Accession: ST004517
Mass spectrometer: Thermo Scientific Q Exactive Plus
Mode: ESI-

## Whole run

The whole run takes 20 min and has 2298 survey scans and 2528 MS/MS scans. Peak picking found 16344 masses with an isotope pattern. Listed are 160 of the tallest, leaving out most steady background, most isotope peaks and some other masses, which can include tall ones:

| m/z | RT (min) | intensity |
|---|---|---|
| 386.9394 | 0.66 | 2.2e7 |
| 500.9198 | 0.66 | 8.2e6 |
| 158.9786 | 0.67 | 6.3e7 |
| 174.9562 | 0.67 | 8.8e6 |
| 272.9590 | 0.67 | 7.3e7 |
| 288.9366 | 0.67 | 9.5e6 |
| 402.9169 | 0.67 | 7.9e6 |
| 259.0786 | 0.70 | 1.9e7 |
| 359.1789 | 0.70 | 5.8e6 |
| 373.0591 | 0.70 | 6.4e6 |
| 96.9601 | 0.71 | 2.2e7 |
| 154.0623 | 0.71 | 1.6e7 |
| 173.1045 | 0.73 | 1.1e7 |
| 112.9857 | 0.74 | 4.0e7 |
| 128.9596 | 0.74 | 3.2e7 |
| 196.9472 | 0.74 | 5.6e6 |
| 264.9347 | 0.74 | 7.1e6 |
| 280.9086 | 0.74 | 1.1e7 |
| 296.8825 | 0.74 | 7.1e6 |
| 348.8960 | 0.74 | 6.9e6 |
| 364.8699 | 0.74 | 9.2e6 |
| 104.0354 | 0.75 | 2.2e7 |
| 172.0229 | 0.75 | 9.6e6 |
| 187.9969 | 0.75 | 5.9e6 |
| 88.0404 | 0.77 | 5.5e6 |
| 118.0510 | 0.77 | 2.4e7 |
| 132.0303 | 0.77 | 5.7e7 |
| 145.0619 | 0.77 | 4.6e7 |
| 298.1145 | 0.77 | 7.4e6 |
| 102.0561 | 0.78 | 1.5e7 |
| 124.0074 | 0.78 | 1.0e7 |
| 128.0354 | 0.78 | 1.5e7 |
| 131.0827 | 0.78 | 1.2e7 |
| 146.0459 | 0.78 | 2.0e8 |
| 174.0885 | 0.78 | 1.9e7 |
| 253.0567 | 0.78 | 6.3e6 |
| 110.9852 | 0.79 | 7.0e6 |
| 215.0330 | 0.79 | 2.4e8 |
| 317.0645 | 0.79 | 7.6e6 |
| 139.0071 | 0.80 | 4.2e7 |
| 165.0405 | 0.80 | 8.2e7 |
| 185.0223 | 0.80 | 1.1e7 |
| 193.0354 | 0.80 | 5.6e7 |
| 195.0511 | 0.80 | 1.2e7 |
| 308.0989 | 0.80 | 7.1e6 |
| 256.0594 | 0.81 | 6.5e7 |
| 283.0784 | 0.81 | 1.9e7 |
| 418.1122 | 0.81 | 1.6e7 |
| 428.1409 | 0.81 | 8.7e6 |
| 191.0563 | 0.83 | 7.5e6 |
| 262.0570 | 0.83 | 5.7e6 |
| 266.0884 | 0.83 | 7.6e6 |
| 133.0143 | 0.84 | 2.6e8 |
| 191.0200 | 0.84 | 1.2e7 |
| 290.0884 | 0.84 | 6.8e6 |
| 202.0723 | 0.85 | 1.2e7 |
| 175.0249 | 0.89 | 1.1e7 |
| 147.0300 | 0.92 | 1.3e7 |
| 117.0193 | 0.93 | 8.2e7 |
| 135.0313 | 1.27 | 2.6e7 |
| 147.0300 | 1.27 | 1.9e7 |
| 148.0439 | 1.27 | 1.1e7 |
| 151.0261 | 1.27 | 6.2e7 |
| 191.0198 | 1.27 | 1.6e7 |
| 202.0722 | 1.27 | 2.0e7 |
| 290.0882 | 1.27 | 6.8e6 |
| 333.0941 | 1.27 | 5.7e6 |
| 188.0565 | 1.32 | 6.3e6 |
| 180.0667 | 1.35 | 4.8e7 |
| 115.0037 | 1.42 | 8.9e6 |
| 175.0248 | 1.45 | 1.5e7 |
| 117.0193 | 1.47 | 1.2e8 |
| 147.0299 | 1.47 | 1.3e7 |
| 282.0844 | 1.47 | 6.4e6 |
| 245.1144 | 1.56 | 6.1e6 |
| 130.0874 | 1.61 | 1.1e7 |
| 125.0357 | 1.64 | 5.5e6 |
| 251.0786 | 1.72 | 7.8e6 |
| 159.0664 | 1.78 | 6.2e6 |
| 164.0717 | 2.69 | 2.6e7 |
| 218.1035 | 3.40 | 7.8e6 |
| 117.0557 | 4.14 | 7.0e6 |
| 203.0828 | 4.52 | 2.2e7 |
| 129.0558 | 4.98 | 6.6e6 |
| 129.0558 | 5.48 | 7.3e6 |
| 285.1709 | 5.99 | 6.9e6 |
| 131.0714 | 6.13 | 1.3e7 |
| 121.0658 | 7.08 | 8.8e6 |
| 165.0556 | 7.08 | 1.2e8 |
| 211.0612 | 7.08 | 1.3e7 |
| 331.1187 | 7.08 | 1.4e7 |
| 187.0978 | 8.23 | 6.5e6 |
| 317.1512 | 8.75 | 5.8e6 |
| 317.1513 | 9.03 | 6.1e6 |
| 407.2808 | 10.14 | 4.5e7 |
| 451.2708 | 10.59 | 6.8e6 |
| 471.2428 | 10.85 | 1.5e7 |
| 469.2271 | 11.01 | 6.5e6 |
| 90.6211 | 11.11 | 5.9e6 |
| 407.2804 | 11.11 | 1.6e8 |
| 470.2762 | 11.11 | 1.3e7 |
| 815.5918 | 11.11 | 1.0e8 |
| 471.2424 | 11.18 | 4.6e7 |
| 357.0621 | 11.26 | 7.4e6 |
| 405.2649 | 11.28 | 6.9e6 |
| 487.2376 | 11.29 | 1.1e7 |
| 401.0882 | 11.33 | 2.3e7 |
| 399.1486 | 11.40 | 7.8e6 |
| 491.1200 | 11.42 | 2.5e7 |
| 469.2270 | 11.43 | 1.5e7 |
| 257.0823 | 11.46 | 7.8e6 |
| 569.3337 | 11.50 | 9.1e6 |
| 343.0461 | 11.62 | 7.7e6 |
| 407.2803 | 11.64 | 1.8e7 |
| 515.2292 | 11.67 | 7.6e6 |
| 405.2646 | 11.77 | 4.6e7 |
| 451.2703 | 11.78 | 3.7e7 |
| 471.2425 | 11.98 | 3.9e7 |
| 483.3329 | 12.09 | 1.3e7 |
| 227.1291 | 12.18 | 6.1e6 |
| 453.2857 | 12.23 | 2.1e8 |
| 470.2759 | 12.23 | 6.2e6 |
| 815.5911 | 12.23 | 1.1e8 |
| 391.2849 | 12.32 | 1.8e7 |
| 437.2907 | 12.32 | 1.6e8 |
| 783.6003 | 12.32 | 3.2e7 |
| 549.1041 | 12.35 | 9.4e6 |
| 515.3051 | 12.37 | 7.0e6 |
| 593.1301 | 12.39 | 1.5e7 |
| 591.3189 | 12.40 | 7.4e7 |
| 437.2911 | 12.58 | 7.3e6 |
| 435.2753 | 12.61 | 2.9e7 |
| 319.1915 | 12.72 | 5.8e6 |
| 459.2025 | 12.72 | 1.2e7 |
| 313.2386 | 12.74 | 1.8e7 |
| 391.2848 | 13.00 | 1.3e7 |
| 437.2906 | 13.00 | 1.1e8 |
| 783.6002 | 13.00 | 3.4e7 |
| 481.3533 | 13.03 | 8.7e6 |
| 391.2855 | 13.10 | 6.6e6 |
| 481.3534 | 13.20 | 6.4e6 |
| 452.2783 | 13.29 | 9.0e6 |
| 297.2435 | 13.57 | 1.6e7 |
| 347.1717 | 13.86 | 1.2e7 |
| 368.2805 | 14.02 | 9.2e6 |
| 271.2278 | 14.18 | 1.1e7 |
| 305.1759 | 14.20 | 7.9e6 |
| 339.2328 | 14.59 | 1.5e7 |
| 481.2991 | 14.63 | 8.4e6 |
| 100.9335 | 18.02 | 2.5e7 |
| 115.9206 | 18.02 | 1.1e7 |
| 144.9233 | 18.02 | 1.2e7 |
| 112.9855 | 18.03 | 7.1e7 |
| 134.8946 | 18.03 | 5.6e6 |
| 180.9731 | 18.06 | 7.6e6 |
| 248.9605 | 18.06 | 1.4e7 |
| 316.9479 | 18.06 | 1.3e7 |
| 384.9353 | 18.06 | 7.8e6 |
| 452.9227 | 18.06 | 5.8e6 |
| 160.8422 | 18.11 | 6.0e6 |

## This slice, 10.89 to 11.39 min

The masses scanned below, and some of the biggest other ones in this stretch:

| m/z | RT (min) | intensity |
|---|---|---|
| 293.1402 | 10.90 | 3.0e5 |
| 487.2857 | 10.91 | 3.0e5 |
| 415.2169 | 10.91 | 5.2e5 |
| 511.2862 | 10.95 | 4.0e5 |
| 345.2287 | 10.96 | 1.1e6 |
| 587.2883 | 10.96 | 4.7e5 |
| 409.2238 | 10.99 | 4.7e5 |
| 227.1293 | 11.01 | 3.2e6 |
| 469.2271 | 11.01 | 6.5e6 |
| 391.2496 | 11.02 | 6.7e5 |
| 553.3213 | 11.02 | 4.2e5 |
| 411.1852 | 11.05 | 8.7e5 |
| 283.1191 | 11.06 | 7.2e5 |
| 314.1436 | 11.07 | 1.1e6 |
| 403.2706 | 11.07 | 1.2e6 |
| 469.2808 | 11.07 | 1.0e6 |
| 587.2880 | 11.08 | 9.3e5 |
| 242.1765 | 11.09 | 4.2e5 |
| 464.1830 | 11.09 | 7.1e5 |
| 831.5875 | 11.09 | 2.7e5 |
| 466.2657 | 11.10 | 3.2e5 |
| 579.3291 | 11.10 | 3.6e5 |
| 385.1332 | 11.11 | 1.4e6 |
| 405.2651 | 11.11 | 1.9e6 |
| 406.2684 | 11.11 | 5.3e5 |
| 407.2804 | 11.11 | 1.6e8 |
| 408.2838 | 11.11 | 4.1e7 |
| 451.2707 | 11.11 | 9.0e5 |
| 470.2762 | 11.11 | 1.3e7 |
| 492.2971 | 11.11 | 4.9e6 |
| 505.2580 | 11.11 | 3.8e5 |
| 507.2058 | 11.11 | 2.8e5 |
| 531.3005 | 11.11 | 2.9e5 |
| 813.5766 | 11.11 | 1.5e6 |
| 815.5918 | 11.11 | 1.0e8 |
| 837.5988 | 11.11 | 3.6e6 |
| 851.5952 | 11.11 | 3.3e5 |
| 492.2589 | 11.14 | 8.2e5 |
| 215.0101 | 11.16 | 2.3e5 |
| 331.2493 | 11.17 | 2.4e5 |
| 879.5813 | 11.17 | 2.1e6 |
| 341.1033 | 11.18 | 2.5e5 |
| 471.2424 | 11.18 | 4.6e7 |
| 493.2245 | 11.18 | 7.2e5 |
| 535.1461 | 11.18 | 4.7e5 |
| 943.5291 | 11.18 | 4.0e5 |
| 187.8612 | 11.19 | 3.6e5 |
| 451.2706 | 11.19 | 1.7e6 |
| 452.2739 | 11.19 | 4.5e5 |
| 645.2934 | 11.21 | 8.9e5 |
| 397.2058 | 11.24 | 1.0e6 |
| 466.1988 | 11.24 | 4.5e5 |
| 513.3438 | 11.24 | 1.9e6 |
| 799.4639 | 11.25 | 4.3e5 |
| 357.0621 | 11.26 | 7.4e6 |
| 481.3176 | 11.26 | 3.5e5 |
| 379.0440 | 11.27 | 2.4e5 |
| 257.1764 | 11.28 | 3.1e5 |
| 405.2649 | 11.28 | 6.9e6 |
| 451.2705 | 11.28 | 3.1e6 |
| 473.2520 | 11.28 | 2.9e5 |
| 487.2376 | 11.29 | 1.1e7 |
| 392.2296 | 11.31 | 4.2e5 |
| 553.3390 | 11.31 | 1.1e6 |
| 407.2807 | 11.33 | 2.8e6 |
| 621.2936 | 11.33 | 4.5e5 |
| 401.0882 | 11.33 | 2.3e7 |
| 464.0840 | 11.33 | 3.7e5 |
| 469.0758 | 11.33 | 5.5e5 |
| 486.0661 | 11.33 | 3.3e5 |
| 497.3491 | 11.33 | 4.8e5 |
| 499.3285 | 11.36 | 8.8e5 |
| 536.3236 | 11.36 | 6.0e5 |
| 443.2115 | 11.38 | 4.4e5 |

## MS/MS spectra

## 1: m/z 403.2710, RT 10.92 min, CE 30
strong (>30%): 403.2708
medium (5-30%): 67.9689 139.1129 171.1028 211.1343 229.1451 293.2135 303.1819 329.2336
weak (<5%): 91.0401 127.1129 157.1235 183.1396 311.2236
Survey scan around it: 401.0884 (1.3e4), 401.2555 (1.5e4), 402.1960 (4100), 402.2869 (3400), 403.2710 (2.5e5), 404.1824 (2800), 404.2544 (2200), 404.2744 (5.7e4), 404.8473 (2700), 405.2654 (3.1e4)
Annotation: Composition C21H39O7-; not identified further.
Peak assignments: m/z 91.0401 C3H7O3-; m/z 127.1129 C8H15O-; m/z 139.1129 C9H15O-; m/z 157.1235 C9H17O2-; m/z 171.1028 C9H15O3-; m/z 183.1396 C11H19O2-; m/z 211.1343 C12H19O3- (loss of C9H20O4); m/z 229.1451 C12H21O4- (loss of C9H18O3); m/z 303.1819 C15H27O6- (loss of C6H12O); m/z 311.2236 C18H31O4- (loss of C3H8O3); m/z 329.2336 C18H33O5- (loss of C3H6O2); m/z 403.2708 C21H39O7- (precursor)

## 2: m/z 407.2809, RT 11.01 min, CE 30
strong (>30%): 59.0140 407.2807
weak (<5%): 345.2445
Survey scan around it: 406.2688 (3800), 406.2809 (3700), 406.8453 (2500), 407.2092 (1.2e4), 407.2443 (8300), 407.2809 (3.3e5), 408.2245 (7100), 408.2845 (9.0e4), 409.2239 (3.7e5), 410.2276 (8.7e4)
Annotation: Composition C24H39O5-; not identified further.
Peak assignments: m/z 59.0140 C2H3O2-; m/z 345.2445 C22H33O3- (loss of C2H6O2); m/z 407.2807 C24H39O5- (precursor)

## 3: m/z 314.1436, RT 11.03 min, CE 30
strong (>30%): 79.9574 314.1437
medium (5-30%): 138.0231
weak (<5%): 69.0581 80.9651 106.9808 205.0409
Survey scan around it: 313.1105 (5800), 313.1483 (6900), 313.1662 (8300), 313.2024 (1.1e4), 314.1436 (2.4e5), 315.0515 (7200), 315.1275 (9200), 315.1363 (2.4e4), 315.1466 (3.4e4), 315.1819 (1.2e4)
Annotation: Ion C15H24NO4S-, likely [M-H]- of C15H25NO4S; structure open. Likely class: Organic sulfonic acids and derivatives.
Chance of each structure for C15H25NO4S [M-H]-: CCC=CCC=CCCC=CC(=O)N(C)CCS(=O)(=O)O (in silico), p=15%; none of these, p=85%
Peak assignments: m/z 106.9808 C2H3O3S-; m/z 138.0231 C3H8NO3S- (loss of C12H16O); m/z 314.1437 C15H24NO4S- (precursor)

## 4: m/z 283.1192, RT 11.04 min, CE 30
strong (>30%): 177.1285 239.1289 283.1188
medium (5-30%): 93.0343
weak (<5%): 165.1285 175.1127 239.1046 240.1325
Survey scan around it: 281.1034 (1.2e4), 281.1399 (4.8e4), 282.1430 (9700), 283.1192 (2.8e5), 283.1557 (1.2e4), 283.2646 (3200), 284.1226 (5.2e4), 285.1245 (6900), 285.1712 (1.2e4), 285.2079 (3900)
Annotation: Ion C14H19O6-, likely [M-H]- of C14H20O6; structure open.
Chance of each structure for C14H20O6 [M-H]-: Cc1c(CCCC(C)O)oc(CCC(=O)O)c1C(=O)O, p=15%; Rhytismatone A, CCCCCCCC(O)=C1C(=O)CC(C(=O)O)OC1=O, p=14%; CCCCCCC1OC(=O)C2C(CC(=O)O)C(=O)OC12 (in silico), p=6%; none of these, p=65%
Peak assignments: m/z 93.0343 C6H5O- (loss of C8H14O5); m/z 177.1285 C12H17O- (loss of C2H2O5); m/z 239.1289 C13H19O4- (loss of CO2); m/z 283.1188 C14H19O6- (precursor)

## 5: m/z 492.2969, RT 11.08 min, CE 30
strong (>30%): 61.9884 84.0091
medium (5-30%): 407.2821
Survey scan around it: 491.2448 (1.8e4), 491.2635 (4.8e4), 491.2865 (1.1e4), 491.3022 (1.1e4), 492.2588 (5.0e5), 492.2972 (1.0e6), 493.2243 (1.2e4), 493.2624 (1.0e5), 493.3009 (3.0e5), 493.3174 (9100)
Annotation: Precursor ion composition C27H42NO7-; no structure assigned.
Peak assignments: m/z 84.0091 C3H2NO2-

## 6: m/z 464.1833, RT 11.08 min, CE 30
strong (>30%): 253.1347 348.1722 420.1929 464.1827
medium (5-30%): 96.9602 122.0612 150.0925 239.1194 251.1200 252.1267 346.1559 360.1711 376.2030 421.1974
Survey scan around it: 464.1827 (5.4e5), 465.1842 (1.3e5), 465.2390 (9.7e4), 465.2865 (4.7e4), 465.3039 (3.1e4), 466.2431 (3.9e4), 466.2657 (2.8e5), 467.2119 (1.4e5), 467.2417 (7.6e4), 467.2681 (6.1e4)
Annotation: Ion C25H26N3O6-, likely [M-H]- of C25H27N3O6; structure open.
Chance of each structure for C25H27N3O6 [M-H]-: Uroerythrin, C=CC1=C(C)C(=O)N=C1C=c1[nH]c(=Cc2[nH]c(O)c(C)c2CCC(=O)O)c(CCC(=O)O)c1C, p=43%; C=CC1=C(C)C(C=c2[nH]c(=Cc3[nH]c(O)c(C)c3CCC(=O)O)c(CCC(=O)O)c2C)=NC1=O, p=23%; none of these, p=34%
Peak assignments: m/z 122.0612 C7H8NO-; m/z 150.0925 C9H12NO-; m/z 239.1194 C15H15N2O-; m/z 253.1347 C16H17N2O-; m/z 346.1559 C21H20N3O2- (loss of C4H6O4); m/z 348.1722 C21H22N3O2- (loss of C4H4O4); m/z 360.1711 C22H22N3O2- (loss of C3H4O4); m/z 376.2030 C23H26N3O2- (loss of C2O4); m/z 420.1929 C24H26N3O4- (loss of CO2); m/z 464.1827 C25H26N3O6- (precursor)

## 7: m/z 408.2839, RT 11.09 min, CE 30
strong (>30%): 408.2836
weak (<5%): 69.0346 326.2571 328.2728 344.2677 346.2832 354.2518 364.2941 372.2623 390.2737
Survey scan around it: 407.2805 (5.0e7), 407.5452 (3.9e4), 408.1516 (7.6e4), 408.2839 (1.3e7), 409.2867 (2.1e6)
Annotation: Composition C24H39O5-; not identified further. The selected precursor is its M+1 isotope peak.

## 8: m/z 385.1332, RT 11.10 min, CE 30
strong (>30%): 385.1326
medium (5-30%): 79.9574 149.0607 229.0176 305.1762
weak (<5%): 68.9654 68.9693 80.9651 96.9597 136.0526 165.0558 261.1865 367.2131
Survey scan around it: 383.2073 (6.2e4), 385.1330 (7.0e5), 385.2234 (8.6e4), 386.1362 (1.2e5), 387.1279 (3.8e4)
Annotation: Ion C18H25O7S-, likely [M-H]- of C18H26O7S; structure open.
Chance of each structure for C18H26O7S [M-H]-: Cc1c(OS(=O)(=O)O)cc2c(c1C)OC(C)(CCCC(C)C(=O)O)CC2 (in silico), p=20%; none of these, p=80%
Peak assignments: m/z 80.9651 HO3S-; m/z 136.0526 C8H8O2-•; m/z 149.0607 C9H9O2-; m/z 165.0558 C9H9O3-; m/z 229.0176 C9H9O5S- (loss of C9H16O2); m/z 261.1865 C17H25O2- (loss of CO5S); m/z 305.1762 C18H25O4- (loss of SO3); m/z 385.1326 C18H25O7S- (precursor)

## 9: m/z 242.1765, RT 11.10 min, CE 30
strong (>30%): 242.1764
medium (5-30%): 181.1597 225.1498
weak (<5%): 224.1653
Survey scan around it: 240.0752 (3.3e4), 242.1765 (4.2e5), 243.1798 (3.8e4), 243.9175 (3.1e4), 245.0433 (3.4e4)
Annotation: Ion C13H24NO3-, likely [M-H]- of C13H25NO3; structure open.
Chance of each structure for C13H25NO3 [M-H]-: 13-amino-13-oxotridecanoic acid, NC(=O)CCCCCCCCCCCC(=O)O (in silico), p=17%; none of these, p=83%
Peak assignments: m/z 181.1597 C12H21O- (loss of CH3NO2); m/z 224.1653 C13H22NO2- (loss of H2O); m/z 225.1498 C13H21O3- (loss of NH3); m/z 242.1764 C13H24NO3- (precursor)

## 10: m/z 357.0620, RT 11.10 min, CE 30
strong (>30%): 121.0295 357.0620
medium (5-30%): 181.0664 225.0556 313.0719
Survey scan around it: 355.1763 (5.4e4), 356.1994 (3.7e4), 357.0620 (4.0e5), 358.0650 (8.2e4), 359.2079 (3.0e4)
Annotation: Ion C18H13O8-, likely [M-H]- of C18H14O8; structure open.
Peak assignments: m/z 121.0295 C7H5O2-; m/z 181.0664 C13H9O- (loss of C5H4O7); m/z 225.0556 C14H9O3- (loss of C4H4O5); m/z 313.0719 C17H13O6- (loss of CO2); m/z 357.0620 C18H13O8- (precursor)

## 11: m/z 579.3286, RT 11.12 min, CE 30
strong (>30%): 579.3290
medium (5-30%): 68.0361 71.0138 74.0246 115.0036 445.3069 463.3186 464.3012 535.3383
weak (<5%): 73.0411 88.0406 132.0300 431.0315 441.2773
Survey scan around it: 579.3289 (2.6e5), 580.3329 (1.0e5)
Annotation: Ion C30H47N2O9-, likely [M-H]- of C30H48N2O9; structure open.
Chance of each structure for C30H48N2O9 [M-H]-: CC(CCC(=O)NCC(=O)NC(CC(=O)O)C(=O)O)C1CCC2C3C(O)CC4CC(O)CCC4(C)C3CC(O)C12C (in silico), p=10%; CC(CCC(=O)NCC(=O)NC(CC(=O)O)C(=O)O)C1CCC2C3C(O)C(O)C4CC(O)CCC4(C)C3CCC12C (in silico), p=8%; none of these, p=82%
Peak assignments: m/z 71.0138 C3H3O2-; m/z 73.0411 C2H5N2O-; m/z 74.0246 C2H4NO2-; m/z 88.0406 C3H6NO2-; m/z 115.0036 C4H3O4-; m/z 132.0300 C4H6NO4-; m/z 445.3069 C26H41N2O4- (loss of C4H6O5); m/z 463.3186 C26H43N2O5- (loss of C4H4O4); m/z 464.3012 C26H42NO6- (loss of C4H5NO3); m/z 535.3383 C29H47N2O7- (loss of CO2); m/z 579.3290 C30H47N2O9- (precursor)

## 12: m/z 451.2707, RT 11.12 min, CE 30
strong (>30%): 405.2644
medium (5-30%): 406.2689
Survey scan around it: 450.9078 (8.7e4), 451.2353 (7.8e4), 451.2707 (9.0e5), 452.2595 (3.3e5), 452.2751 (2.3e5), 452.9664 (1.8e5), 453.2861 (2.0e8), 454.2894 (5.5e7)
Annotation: Composition C25H39O7-; not identified further.
Peak assignments: m/z 405.2644 C24H37O5- (loss of CH2O2)

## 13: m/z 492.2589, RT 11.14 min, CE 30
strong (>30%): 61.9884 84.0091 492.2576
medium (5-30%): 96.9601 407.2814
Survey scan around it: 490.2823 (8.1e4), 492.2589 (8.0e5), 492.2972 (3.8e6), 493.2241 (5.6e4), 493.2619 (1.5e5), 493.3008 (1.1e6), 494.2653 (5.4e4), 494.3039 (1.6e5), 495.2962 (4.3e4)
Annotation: Ion formula probably C24H39NNaO8-. Another ion of the same compound would help confirm this. The spectrum may be mixed.
Peak assignments: m/z 84.0091 C3H2NO2-; m/z 492.2576 C24H39NNaO8- (precursor)

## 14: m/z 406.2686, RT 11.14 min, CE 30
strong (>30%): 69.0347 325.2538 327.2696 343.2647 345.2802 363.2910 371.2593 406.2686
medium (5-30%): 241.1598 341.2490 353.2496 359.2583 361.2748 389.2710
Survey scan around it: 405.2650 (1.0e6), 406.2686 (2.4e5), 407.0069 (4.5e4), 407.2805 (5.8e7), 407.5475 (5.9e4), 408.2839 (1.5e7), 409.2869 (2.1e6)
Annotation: Ion C24H37O5-, likely [M-H]- of C24H38O5; structure open. The selected precursor is its M+1 isotope peak.

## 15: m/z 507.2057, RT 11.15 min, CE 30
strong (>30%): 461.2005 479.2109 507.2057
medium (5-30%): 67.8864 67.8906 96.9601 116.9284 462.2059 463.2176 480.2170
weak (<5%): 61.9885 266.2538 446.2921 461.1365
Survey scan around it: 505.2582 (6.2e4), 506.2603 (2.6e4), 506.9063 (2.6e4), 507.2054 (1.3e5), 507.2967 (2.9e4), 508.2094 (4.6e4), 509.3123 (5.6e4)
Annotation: Mass differences fit CO to 479.2109, CH2O2 to 461.2005.

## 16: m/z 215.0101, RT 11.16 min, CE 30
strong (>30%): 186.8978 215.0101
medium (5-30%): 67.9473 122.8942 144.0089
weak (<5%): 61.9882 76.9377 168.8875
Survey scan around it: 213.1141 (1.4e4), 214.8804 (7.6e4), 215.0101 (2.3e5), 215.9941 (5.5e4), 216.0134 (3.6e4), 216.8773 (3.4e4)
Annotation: Likely inorganic or metal-containing ion.

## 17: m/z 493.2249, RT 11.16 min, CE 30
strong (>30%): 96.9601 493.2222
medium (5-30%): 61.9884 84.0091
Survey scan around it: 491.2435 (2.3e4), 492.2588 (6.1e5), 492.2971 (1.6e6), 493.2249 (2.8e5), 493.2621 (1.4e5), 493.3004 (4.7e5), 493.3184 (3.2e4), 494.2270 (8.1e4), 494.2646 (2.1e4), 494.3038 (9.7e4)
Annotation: Composition C24H38NaO7S-; not identified further. Another ion of the same compound would help confirm this.
Peak assignments: m/z 96.9601 HO4S-; m/z 493.2222 C24H38NaO7S- (precursor)

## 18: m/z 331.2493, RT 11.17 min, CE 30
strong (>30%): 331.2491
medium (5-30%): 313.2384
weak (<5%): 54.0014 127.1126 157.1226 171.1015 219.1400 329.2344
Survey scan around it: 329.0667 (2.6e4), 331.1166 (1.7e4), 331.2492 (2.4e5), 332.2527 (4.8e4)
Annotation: Ion C18H35O5-, likely [M-H]- of C18H36O5; structure open.
Chance of each structure for C18H36O5 [M-H]-: Isophloionolic acid, O=C(O)CCCCCCCC(O)C(O)CCCCCCCCO, p=21%; 9,10,11-trihydroxyoctadecanoic acid, CCCCCCCC(O)C(O)C(O)CCCCCCCC(=O)O, p=10%; none of these, p=69%
Peak assignments: m/z 127.1126 C8H15O-; m/z 157.1226 C9H17O2- (loss of C9H18O3); m/z 313.2384 C18H33O4- (loss of H2O); m/z 331.2491 C18H35O5- (precursor)

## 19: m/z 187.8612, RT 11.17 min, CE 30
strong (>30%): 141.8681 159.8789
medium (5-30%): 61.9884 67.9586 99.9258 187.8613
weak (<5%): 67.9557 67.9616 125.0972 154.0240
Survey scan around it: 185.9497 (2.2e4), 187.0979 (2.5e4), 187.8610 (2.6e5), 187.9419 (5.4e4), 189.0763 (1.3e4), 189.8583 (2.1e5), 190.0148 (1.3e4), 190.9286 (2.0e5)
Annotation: Likely inorganic or metal-containing ion.

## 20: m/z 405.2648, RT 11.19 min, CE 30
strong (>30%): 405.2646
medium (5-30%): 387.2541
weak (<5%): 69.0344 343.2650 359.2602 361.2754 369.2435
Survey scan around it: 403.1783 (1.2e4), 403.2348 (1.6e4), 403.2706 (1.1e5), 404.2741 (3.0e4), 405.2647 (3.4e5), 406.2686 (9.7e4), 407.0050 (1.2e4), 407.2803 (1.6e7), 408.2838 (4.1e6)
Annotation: Composition C24H37O5-; not identified further.
Peak assignments: m/z 69.0344 C4H5O-; m/z 343.2650 C23H35O2- (loss of CH2O3); m/z 359.2602 C23H35O3- (loss of CH2O2); m/z 361.2754 C23H37O3- (loss of CO2); m/z 369.2435 C24H33O3- (loss of 2 H2O); m/z 387.2541 C24H35O4- (loss of H2O); m/z 405.2646 C24H37O5- (precursor)

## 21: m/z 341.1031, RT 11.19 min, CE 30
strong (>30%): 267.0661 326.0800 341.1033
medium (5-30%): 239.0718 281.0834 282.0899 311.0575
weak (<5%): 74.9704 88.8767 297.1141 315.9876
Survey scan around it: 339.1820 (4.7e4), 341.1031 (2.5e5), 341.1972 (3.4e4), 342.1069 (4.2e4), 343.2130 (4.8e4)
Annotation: Composition C19H17O6-; not identified further.
Peak assignments: m/z 239.0718 C15H11O3- (loss of C4H6O3); m/z 267.0661 C16H11O4- (loss of C3H6O2); m/z 282.0899 C17H14O4-•; m/z 297.1141 C18H17O4- (loss of CO2); m/z 326.0800 C18H14O6-•; m/z 341.1033 C19H17O6- (precursor)

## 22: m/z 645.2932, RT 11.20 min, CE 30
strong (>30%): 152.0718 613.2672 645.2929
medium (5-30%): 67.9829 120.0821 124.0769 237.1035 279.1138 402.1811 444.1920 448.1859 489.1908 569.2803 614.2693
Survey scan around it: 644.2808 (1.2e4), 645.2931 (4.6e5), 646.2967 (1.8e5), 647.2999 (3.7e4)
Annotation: Mass differences fit CH4O to 613.2672. Tentative formulas, best first: C35H41N4O8-, score 0.17.

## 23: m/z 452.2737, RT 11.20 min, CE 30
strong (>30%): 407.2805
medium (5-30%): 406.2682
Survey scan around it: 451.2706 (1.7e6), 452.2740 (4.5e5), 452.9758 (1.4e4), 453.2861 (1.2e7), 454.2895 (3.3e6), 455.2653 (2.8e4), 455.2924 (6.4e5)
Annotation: Composition C25H39O7-; not identified further. The selected precursor is its M+1 isotope peak.

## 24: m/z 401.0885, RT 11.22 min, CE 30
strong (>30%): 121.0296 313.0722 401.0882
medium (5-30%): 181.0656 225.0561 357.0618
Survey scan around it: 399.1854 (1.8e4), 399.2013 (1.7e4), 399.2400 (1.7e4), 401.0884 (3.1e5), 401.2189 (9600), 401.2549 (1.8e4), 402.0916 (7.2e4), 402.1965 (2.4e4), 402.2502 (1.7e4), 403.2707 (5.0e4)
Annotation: Ion formula probably C20H17O9-.
Chance of each structure for C20H18O9 [M-H]-: O=C(O)c1ccc(C(=O)OCCOC(=O)c2ccc(C(=O)OCCO)cc2)cc1, p=34%; O=C(O)c1ccc(C(=O)OCCOCCOC(=O)c2ccc(C(=O)O)cc2)cc1, p=8%; none of these, p=58%
Peak assignments: m/z 121.0296 C7H5O2-; m/z 181.0656 C13H9O-; m/z 225.0561 C14H9O3- (loss of C6H8O6); m/z 313.0722 C17H13O6- (loss of C3H4O3); m/z 357.0618 C18H13O8- (loss of C2H4O); m/z 401.0882 C20H17O9- (precursor)

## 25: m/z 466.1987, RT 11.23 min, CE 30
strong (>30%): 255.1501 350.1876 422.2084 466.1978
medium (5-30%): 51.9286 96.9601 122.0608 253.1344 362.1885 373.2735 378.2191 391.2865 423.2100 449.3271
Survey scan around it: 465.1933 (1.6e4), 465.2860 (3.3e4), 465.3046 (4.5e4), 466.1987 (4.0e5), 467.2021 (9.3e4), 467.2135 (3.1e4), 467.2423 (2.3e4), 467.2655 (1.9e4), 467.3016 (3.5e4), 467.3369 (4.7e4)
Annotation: Ion C25H28N3O6-, likely [M-H]- of C25H29N3O6; structure open.
Peak assignments: m/z 122.0608 C7H8NO-; m/z 253.1344 C16H17N2O-; m/z 255.1501 C16H19N2O-; m/z 350.1876 C21H24N3O2- (loss of C4H4O4); m/z 362.1885 C24H26O3-•; m/z 378.2191 C23H28N3O2- (loss of C2O4); m/z 422.2084 C24H28N3O4- (loss of CO2); m/z 466.1978 C25H28N3O6- (precursor)

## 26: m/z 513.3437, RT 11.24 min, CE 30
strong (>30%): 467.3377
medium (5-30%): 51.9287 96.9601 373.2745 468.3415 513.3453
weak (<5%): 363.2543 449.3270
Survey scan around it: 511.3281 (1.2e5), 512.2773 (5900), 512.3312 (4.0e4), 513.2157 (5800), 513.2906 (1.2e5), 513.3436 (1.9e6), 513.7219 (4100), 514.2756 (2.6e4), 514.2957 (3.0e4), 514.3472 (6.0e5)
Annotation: Composition C28H49O8-; not identified further.
Peak assignments: m/z 449.3270 C27H45O5- (loss of CH2O2 + H2O); m/z 467.3377 C27H47O6- (loss of CH2O2); m/z 513.3453 C28H49O8- (precursor)

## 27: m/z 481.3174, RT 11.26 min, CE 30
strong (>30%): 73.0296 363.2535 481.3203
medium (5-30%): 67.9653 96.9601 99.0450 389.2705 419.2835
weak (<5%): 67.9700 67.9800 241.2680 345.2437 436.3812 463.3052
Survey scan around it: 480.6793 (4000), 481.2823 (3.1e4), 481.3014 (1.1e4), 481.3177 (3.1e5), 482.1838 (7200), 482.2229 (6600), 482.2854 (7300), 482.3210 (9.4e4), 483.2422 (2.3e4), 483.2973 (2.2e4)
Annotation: Tentative formulas, best first: C27H45O7-, score 0.95. If C27H45O7-: fragment formulas: 463.3052 C27H43O6-, 389.2705 C24H37O4-, 363.2535 C22H35O4-, 345.2437 C22H33O3-, 99.0450 C5H7O2-, 73.0296 C3H5O2-.

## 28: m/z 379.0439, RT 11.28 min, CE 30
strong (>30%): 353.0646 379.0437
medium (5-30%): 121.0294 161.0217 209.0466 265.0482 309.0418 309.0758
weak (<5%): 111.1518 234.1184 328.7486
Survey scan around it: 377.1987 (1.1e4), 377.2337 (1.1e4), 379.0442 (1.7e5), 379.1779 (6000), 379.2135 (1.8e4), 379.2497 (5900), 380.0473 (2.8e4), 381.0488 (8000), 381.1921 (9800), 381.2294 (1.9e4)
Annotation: Comes out with scan 10, and together they fit one molecule, C18H14O8, as [M-H]- there and [M+Na-2H]- here. That would make the ion C18H12NaO8-.

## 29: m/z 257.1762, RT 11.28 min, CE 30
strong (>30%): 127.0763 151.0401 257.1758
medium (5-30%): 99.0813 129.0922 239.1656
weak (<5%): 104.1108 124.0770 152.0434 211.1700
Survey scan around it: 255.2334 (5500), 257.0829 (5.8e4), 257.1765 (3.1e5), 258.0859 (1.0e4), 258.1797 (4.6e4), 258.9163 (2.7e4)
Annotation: Ion formula probably C14H25O4-.

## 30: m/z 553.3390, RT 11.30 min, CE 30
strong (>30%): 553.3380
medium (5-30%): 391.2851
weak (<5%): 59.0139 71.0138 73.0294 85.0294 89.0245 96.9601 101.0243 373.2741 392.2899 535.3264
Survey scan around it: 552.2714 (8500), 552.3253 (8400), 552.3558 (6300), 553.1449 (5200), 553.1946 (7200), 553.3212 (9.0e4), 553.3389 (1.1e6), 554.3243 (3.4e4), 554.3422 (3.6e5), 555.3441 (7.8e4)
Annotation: [M-H]- of C30H50O9; a weak lead is CC(CCC(=O)O)C1CCC2C3CCC4CC(OC5OC(CO)C(O)C(O)C5O)CCC4(C)C3CC(O)C12C or something close to it.
Chance of each structure for C30H50O9 [M-H]-: CC(CCC(=O)O)C1CCC2C3CCC4CC(OC5OC(CO)C(O)C(O)C5O)CCC4(C)C3CC(O)C12C, p=13%; CC(CCC(=O)O)C1CCC2C3CC(OC4OC(CO)C(O)C(O)C4O)C4CC(O)CCC4(C)C3CCC12C, p=13%; chenodeoxycholic acid-3-O-glucoside, CC(CCC(=O)O)C1CCC2C3C(O)CC4CC(OC5OC(CO)C(O)C(O)C5O)CCC4(C)C3CCC12C, p=9%; none of these, p=65%
Peak assignments: m/z 59.0139 C2H3O2-; m/z 71.0138 C3H3O2-; m/z 73.0294 C3H5O2-; m/z 85.0294 C4H5O2-; m/z 89.0245 C3H5O3-; m/z 101.0243 C4H5O3-; m/z 373.2741 C24H37O3- (loss of C6H12O6); m/z 391.2851 C24H39O4- (loss of C6H10O5); m/z 535.3264 C30H47O8- (loss of H2O); m/z 553.3380 C30H49O9- (precursor)

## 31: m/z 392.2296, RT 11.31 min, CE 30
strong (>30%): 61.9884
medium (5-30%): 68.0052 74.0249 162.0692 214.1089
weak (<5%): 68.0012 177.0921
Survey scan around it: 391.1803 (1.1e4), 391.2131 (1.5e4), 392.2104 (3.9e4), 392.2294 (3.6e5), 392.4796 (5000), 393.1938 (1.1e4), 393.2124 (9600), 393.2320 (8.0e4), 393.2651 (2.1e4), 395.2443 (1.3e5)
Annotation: Tentative formulas, best first: C18H34NO8-, score 0.89. If C18H34NO8-: assigned product ions: 214.1089 C10H16NO4-, 177.0921 C11H13O2-, 74.0249 C2H4NO2-.

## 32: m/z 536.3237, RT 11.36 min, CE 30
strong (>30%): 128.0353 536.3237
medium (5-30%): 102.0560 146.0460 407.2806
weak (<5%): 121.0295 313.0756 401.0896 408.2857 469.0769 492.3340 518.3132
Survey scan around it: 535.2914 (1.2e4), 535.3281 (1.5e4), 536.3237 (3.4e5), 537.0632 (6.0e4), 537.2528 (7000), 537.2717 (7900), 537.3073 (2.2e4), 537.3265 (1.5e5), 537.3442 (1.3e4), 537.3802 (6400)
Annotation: Composition C29H46NO8-; not identified further.
Peak assignments: m/z 102.0560 C4H8NO2-; m/z 128.0353 C5H6NO3-; m/z 146.0460 C5H8NO4-; m/z 407.2806 C24H39O5- (loss of C5H7NO3); m/z 492.3340 C28H46NO6- (loss of CO2); m/z 518.3132 C29H44NO7- (loss of H2O); m/z 536.3237 C29H46NO8- (precursor)

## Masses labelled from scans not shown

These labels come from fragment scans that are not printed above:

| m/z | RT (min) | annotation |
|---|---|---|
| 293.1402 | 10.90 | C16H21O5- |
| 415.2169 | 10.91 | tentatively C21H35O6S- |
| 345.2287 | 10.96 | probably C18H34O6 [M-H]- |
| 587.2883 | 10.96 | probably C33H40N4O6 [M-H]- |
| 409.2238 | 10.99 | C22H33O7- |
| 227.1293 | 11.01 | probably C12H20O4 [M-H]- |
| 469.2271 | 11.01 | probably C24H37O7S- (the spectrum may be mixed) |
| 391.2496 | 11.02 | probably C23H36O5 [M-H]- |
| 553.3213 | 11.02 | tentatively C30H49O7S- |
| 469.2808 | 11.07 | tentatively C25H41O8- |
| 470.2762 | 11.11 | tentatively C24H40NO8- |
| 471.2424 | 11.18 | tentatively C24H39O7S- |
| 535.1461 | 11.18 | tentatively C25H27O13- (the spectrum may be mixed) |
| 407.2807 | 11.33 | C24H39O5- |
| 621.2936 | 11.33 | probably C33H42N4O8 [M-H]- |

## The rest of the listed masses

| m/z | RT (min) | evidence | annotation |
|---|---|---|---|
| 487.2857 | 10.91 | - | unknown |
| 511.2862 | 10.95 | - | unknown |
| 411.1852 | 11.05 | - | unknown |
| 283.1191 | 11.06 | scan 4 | probably C14H20O6 [M-H]- |
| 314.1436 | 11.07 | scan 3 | probably C15H25NO4S [M-H]- |
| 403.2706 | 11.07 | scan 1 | C21H39O7- |
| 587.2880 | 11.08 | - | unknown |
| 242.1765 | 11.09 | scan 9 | probably C13H25NO3 [M-H]- |
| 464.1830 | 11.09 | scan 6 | probably C25H27N3O6 [M-H]- |
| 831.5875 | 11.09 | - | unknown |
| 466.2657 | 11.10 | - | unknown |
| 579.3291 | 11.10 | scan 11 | probably C30H48N2O9 [M-H]- |
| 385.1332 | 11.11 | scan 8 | probably C18H26O7S [M-H]- |
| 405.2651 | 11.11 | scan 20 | C24H37O5- |
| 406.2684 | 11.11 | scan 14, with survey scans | probably an isotope peak of 405.2651 |
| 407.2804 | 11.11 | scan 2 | C24H39O5- |
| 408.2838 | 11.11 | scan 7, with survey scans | probably an isotope peak of 407.2804 |
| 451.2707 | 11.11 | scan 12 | C25H39O7- |
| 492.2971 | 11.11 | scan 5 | C27H42NO7- |
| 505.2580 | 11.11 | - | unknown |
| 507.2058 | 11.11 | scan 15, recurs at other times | unknown (perhaps background, or a peak's tail) |
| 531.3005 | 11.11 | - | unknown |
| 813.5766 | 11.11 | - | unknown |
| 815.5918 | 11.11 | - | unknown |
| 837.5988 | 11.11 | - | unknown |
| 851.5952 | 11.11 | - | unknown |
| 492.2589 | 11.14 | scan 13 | tentatively C24H39NNaO8- (the spectrum may be mixed) |
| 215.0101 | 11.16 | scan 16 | probably an inorganic or metal-containing ion |
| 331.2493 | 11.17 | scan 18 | probably C18H36O5 [M-H]- |
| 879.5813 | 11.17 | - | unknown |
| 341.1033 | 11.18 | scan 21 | C19H17O6- |
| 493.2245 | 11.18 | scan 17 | probably C24H38NaO7S- |
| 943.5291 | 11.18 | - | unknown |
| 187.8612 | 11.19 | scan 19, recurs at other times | probably an inorganic or metal-containing ion (perhaps background, or a peak's tail) |
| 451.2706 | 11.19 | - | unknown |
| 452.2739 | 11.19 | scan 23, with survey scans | probably an isotope peak of 451.2706 |
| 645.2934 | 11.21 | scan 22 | unknown |
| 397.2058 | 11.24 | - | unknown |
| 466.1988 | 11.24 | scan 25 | probably C25H29N3O6 [M-H]- |
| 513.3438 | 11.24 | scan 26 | C28H49O8- |
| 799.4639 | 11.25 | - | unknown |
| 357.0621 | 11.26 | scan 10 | probably C18H14O8 [M-H]- |
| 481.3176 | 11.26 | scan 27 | unknown |
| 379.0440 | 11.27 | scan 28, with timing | probably [M+Na-2H]- of the molecule that gives 357.0621 (C18H14O8) |
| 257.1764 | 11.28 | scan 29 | tentatively C14H25O4- |
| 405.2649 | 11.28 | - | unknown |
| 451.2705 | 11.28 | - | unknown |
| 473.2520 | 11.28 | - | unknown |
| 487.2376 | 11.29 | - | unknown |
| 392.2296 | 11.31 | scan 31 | unknown |
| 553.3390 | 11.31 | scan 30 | tentatively CC(CCC(=O)O)C1CCC2C3CCC4CC(OC5OC(CO)C(O)C(O)C5O)CCC4(C)C3CC(O)C12C or an isomer, C30H50O9 [M-H]- |
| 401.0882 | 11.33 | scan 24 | tentatively C20H17O9-, which with 464.0840 and 469.0758 fits [M-H]- of C20H18O9 |
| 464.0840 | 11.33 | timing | probably [M+NO3]- of the molecule that gives 401.0882 (tentatively C20H18O9) |
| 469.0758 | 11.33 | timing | probably [M-H+HCOONa]- of the molecule that gives 401.0882 (tentatively C20H18O9) |
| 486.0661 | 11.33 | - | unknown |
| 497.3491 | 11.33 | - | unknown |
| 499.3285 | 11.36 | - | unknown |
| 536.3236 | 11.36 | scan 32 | C29H46NO8- |
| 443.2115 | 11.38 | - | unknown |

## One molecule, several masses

- At 11.26 min, 2 masses probably come from one molecule, C18H14O8: 357.0621 [M-H]- and 379.0440 [M+Na-2H]-.
- At 11.33 min, 3 masses probably come from one molecule, C20H18O9: 401.0882 [M-H]-, 464.0840 [M+NO3]- and 469.0758 [M-H+HCOONa]-.